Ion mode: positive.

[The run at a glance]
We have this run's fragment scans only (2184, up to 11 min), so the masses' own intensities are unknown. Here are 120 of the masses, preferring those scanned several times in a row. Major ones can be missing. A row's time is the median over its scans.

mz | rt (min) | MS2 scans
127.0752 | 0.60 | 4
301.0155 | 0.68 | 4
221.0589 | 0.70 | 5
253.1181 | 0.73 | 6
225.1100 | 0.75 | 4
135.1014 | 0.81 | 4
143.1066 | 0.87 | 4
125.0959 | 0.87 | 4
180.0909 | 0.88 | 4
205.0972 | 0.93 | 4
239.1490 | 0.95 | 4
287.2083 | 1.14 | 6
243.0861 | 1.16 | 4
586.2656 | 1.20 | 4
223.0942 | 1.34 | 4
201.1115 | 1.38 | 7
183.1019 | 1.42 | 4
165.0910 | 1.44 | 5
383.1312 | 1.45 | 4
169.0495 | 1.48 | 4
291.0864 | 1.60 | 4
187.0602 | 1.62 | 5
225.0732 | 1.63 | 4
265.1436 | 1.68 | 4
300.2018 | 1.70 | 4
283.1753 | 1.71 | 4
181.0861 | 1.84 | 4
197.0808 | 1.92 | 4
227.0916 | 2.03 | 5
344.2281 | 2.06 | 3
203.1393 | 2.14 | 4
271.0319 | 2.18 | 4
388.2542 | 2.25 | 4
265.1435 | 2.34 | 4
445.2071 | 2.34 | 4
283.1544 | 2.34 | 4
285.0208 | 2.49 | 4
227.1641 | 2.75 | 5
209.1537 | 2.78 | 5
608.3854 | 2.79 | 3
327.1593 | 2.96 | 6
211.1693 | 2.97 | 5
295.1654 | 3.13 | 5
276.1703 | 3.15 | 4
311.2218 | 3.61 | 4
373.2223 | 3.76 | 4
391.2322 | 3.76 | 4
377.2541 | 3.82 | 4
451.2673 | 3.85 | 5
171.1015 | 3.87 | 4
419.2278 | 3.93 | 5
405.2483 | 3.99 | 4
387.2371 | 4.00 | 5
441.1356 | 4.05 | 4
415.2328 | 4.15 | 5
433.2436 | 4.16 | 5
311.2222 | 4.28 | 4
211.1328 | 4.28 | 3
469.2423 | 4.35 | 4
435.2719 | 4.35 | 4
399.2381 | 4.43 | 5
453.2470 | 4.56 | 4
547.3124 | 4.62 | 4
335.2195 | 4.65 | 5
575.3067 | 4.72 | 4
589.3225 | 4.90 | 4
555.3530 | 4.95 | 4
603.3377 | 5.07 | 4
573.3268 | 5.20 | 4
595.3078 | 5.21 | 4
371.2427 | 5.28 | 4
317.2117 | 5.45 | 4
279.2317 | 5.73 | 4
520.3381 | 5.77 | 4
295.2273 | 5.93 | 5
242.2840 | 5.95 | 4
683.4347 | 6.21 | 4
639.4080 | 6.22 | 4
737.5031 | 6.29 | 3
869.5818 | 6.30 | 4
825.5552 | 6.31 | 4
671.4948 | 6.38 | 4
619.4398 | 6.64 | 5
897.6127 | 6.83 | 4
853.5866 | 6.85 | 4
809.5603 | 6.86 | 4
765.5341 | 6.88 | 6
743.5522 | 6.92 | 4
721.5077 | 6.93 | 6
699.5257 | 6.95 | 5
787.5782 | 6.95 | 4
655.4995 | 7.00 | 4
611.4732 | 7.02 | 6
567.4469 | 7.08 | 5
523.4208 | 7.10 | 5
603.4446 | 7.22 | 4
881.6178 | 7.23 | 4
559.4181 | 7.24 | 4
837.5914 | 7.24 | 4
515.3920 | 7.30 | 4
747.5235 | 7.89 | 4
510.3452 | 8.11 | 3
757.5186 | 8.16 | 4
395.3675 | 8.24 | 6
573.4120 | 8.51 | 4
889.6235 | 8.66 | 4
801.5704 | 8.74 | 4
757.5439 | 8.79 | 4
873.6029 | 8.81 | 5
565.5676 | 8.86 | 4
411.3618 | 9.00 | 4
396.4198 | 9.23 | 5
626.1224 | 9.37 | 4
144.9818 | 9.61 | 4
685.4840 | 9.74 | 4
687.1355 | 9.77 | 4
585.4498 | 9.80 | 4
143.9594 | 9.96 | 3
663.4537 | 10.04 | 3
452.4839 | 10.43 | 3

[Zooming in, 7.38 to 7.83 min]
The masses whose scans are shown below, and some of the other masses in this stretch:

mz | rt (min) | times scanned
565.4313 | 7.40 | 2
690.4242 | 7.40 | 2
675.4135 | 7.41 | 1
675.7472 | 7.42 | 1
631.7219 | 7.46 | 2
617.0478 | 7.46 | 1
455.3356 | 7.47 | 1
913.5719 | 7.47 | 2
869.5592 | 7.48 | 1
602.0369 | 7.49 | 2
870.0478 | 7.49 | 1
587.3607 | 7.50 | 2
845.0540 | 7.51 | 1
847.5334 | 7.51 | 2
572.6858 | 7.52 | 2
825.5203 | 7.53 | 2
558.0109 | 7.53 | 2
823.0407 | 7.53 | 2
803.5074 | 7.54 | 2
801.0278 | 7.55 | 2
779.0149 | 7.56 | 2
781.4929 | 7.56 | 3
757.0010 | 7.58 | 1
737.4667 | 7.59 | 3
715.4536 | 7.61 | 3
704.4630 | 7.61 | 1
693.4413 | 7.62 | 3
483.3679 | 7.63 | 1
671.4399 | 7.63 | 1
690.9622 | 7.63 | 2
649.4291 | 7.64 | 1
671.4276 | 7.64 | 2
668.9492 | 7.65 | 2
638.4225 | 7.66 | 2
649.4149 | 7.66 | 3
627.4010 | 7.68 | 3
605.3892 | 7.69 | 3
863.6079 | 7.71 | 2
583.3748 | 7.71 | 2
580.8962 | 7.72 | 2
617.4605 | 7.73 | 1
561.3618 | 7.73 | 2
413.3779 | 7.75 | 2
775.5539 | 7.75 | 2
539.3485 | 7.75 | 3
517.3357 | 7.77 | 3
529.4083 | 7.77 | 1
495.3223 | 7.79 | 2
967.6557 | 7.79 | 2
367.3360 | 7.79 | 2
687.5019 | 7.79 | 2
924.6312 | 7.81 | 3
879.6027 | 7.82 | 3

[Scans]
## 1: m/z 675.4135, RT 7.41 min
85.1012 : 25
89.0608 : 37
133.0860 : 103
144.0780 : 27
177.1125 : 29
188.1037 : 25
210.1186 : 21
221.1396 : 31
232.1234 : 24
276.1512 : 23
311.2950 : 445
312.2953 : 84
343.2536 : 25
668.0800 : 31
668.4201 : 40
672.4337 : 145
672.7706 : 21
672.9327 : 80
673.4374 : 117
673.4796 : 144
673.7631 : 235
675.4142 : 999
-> Low-mass fragments fit 133.0860 C6H13O3+, 85.1012 C6H13+. Commonly read as 133.0860 (polyethylene glycol unit), though other structures fit.

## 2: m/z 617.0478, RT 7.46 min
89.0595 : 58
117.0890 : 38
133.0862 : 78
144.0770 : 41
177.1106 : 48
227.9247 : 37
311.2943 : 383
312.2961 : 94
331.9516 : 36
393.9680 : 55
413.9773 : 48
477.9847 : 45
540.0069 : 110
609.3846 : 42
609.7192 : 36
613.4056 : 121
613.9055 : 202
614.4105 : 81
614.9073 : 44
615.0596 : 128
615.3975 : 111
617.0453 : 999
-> Reads as inorganic or metal-containing ion. This scan alone may not settle the call. Estimated probability 0.78.

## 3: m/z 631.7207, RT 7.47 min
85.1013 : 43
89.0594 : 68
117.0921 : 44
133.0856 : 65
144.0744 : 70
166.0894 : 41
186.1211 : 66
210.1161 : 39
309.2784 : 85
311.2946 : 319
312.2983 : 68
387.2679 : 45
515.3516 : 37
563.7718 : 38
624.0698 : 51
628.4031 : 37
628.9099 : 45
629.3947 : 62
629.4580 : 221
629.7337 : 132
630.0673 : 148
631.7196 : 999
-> Low-mass fragments fit 133.0856 C6H13O3+, 89.0594 C4H9O2+, 85.1013 C6H13+. Commonly read as 133.0856 (polyethylene glycol unit), 89.0594 (polyethylene glycol unit), though other structures fit.

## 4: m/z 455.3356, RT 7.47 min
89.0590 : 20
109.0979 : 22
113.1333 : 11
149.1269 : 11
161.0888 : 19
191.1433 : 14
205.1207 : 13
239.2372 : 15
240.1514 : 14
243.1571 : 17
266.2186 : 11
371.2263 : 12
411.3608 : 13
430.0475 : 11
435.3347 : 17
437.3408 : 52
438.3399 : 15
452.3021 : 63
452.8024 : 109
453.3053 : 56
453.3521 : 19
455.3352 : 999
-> Unknown.

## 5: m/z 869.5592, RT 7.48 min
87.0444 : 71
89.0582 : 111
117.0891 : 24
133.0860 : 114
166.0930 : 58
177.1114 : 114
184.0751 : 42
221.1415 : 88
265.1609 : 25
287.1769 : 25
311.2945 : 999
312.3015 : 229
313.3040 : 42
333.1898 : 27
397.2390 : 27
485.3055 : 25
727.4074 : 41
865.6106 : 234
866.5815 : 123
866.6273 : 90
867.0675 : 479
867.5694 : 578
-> Low-mass fragments fit 133.0860 C6H13O3+, 87.0444 C4H7O2+.

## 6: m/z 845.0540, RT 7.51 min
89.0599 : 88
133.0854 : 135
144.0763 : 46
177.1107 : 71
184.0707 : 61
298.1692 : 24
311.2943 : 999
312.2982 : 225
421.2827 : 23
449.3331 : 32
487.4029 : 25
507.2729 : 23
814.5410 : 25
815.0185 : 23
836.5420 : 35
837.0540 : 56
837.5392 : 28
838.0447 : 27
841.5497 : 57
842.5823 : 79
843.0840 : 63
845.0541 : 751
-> Low-mass fragments fit 133.0854 C6H13O3+, 89.0599 C4H9O2+.

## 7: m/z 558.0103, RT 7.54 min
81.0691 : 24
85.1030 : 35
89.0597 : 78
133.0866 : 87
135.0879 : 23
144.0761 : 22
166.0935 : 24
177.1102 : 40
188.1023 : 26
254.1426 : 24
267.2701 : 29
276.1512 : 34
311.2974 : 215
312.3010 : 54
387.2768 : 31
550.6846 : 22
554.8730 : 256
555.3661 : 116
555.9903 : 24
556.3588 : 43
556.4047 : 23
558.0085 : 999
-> Low-mass fragments fit 144.0761 C5H10N3O2+, 89.0597 C4H9O2+. Commonly read as 89.0597 (polyethylene glycol unit), though other structures fit.

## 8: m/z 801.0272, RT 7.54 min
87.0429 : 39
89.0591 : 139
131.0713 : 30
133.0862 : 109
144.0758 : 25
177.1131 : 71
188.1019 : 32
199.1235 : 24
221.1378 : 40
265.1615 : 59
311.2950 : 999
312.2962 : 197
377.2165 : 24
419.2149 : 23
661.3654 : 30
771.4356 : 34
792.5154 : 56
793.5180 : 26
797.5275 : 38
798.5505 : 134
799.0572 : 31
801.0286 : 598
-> Low-mass fragments fit 133.0862 C6H13O3+, 89.0591 C4H9O2+.

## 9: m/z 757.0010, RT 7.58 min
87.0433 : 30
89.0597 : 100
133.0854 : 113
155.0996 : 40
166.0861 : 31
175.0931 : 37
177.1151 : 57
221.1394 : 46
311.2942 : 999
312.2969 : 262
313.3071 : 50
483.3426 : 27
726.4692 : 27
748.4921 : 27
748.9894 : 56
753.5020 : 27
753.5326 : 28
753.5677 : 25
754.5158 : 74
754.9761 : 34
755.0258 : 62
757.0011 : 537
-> Low-mass fragments fit 133.0854 C6H13O3+, 89.0597 C4H9O2+.

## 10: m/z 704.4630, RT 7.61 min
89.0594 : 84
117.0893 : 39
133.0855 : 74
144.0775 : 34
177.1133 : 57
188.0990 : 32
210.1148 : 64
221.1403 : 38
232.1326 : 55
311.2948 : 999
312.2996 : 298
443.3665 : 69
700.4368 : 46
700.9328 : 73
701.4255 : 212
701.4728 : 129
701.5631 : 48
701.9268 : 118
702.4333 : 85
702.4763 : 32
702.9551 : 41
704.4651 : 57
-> Low-mass fragments fit 133.0855 C6H13O3+, 89.0594 C4H9O2+.

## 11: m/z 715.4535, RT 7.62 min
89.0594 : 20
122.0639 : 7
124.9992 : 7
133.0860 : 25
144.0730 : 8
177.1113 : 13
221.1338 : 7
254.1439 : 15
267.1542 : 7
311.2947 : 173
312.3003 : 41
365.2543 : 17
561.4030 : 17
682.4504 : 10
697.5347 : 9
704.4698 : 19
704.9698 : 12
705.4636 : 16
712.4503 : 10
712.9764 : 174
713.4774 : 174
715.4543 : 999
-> Low-mass fragments fit 133.0860 C6H13O3+, 89.0594 C4H9O2+.

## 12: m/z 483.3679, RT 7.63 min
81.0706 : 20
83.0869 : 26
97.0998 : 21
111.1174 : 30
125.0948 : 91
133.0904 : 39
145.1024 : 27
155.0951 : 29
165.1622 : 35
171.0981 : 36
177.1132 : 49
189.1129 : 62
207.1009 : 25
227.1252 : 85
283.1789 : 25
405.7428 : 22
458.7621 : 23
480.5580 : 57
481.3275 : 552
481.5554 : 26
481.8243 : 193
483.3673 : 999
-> Tentative composition C28H51O6+. This scan alone may not settle the call.

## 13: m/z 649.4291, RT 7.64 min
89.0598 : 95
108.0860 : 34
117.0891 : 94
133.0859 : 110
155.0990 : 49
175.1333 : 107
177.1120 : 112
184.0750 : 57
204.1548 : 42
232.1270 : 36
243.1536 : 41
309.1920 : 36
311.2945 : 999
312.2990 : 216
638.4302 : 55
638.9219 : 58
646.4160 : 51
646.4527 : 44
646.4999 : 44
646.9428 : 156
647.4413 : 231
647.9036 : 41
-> Low-mass fragments fit 133.0859 C6H13O3+, 89.0598 C4H9O2+.

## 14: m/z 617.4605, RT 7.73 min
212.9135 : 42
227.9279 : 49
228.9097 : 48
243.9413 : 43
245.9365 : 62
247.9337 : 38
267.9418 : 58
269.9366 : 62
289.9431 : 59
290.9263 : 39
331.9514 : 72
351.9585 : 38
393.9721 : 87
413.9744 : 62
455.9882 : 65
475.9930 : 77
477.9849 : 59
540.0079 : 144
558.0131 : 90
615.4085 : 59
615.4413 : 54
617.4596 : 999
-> Tentative composition C32H66NaO9+. Another ion of the same compound would help confirm this.

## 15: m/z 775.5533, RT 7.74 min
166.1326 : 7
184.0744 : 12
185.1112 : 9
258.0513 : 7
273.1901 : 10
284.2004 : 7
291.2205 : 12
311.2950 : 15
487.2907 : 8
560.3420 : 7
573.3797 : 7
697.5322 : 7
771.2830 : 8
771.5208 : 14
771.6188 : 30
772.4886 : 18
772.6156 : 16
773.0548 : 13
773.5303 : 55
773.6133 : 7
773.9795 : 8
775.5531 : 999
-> Not annotated.

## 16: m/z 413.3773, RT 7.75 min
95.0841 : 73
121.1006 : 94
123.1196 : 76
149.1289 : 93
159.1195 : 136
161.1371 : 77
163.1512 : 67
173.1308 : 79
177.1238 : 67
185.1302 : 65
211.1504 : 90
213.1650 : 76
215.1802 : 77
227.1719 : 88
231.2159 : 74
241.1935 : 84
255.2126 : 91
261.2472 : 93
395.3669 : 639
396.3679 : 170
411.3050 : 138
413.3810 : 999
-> Neutral losses: H2O to 395.3669. Formula candidates: C29H49O+, score 0.60. If C29H49O+: assigned ions: 395.3669 C29H47+, 121.1006 C9H13+.

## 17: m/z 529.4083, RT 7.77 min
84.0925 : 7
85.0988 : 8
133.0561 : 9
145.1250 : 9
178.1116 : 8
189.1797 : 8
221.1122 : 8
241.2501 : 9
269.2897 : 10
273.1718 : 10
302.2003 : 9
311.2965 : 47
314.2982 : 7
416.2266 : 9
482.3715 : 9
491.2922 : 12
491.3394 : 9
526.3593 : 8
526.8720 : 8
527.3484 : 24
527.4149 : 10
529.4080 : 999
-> Tentative composition C28H58NaO7+. Another ion of the same compound would help confirm this.

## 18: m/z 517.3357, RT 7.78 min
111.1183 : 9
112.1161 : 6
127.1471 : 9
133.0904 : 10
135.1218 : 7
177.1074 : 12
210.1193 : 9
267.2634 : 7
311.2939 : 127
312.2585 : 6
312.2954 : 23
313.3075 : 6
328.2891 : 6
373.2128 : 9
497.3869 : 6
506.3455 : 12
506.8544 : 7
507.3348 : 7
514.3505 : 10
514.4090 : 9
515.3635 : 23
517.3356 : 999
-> Tentative composition C27H49O9+. This scan alone may not settle the call. Estimated probability 0.84.
Peaks: m/z 127.1471 C9H19+; m/z 311.2939 C20H39O2+; m/z 517.3356 C27H49O9+ (precursor)

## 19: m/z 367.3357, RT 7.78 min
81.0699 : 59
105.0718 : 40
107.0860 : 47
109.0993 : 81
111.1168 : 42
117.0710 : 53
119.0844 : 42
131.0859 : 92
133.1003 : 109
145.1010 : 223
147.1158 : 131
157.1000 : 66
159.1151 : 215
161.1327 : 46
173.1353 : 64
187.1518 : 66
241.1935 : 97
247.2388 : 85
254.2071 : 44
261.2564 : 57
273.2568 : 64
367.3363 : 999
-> Ion formula C27H43+; adduct and structure open.

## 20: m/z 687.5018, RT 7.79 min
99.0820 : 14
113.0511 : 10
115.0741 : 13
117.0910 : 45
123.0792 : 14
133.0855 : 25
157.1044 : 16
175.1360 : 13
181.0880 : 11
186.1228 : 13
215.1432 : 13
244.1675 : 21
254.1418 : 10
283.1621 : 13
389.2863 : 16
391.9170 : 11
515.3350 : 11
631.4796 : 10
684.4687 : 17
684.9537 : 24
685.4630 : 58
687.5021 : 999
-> Low-mass fragments fit 133.0855 C6H13O3+, 117.0910 C6H13O2+. Commonly read as 133.0855 (polyethylene glycol unit), though other structures fit.

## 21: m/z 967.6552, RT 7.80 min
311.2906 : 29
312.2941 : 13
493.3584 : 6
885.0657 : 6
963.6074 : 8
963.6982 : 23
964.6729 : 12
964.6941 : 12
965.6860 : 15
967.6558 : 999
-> Tentative composition C48H96NaO17+. Another ion of the same compound would help confirm this.

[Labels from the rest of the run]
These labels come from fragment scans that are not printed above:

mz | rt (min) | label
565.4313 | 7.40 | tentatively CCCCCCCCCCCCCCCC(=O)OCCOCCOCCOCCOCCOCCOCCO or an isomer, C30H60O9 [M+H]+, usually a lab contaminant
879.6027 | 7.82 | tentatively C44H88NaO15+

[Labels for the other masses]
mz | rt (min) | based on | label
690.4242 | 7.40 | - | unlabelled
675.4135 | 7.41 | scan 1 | unlabelled
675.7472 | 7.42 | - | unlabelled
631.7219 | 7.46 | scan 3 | unlabelled
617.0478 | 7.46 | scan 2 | probably an inorganic or metal-containing ion
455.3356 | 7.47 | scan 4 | unlabelled
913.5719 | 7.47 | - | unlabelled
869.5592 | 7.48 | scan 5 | unlabelled
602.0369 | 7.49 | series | likely an ethoxylated polymer, in a series 44.026 Da apart in neutral mass
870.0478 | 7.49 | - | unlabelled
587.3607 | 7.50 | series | likely an ethoxylated polymer, in a series 44.026 Da apart in neutral mass
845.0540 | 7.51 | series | likely an ethoxylated polymer, in a series 44.026 Da apart in neutral mass
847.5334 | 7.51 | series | likely an ethoxylated polymer, in a series 44.026 Da apart in neutral mass
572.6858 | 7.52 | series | likely an ethoxylated polymer, in a series 44.026 Da apart in neutral mass
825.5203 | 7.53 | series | likely an ethoxylated polymer, in a series 44.026 Da apart in neutral mass
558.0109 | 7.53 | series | likely an ethoxylated polymer, in a series 44.026 Da apart in neutral mass
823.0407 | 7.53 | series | likely an ethoxylated polymer, in a series 44.026 Da apart in neutral mass
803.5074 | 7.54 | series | likely an ethoxylated polymer, in a series 44.026 Da apart in neutral mass
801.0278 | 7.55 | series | likely an ethoxylated polymer, in a series 44.026 Da apart in neutral mass
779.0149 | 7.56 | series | likely an ethoxylated polymer, in a series 44.026 Da apart in neutral mass
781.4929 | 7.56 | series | likely an ethoxylated polymer, in a series 44.026 Da apart in neutral mass
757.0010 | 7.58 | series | likely an ethoxylated polymer, in a series 44.026 Da apart in neutral mass
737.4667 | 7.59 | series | likely an ethoxylated polymer, in a series 44.026 Da apart in neutral mass
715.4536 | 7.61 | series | likely an ethoxylated polymer, in a series 44.026 Da apart in neutral mass
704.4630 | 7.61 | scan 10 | unlabelled
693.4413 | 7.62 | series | likely an ethoxylated polymer, in a series 44.026 Da apart in neutral mass
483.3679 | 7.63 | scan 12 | tentatively C28H51O6+
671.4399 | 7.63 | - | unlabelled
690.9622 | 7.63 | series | likely an ethoxylated polymer, in a series 44.026 Da apart in neutral mass
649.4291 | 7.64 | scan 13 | unlabelled
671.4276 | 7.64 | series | likely an ethoxylated polymer, in a series 44.026 Da apart in neutral mass
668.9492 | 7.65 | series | likely an ethoxylated polymer, in a series 44.026 Da apart in neutral mass
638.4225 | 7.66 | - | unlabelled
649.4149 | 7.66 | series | likely an ethoxylated polymer, in a series 44.026 Da apart in neutral mass
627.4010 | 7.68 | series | likely an ethoxylated polymer, in a series 44.026 Da apart in neutral mass
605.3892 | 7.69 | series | likely an ethoxylated polymer, in a series 44.026 Da apart in neutral mass
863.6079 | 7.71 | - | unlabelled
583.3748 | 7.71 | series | likely an ethoxylated polymer, in a series 44.026 Da apart in neutral mass
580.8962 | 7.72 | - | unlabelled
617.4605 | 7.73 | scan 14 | tentatively C32H66NaO9+
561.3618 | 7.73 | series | likely an ethoxylated polymer, in a series 44.026 Da apart in neutral mass
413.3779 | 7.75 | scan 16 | unlabelled
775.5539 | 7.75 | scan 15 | unlabelled
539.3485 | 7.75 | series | likely an ethoxylated polymer, in a series 44.026 Da apart in neutral mass
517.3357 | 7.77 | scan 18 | tentatively C27H49O9+, in a PEG-type series, so probably a contaminant
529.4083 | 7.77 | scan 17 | tentatively C28H58NaO7+
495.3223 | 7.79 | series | likely an ethoxylated polymer, in a series 44.026 Da apart in neutral mass
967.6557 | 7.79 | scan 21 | tentatively C48H96NaO17+
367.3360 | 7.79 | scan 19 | probably C27H43+
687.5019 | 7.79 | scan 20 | unlabelled
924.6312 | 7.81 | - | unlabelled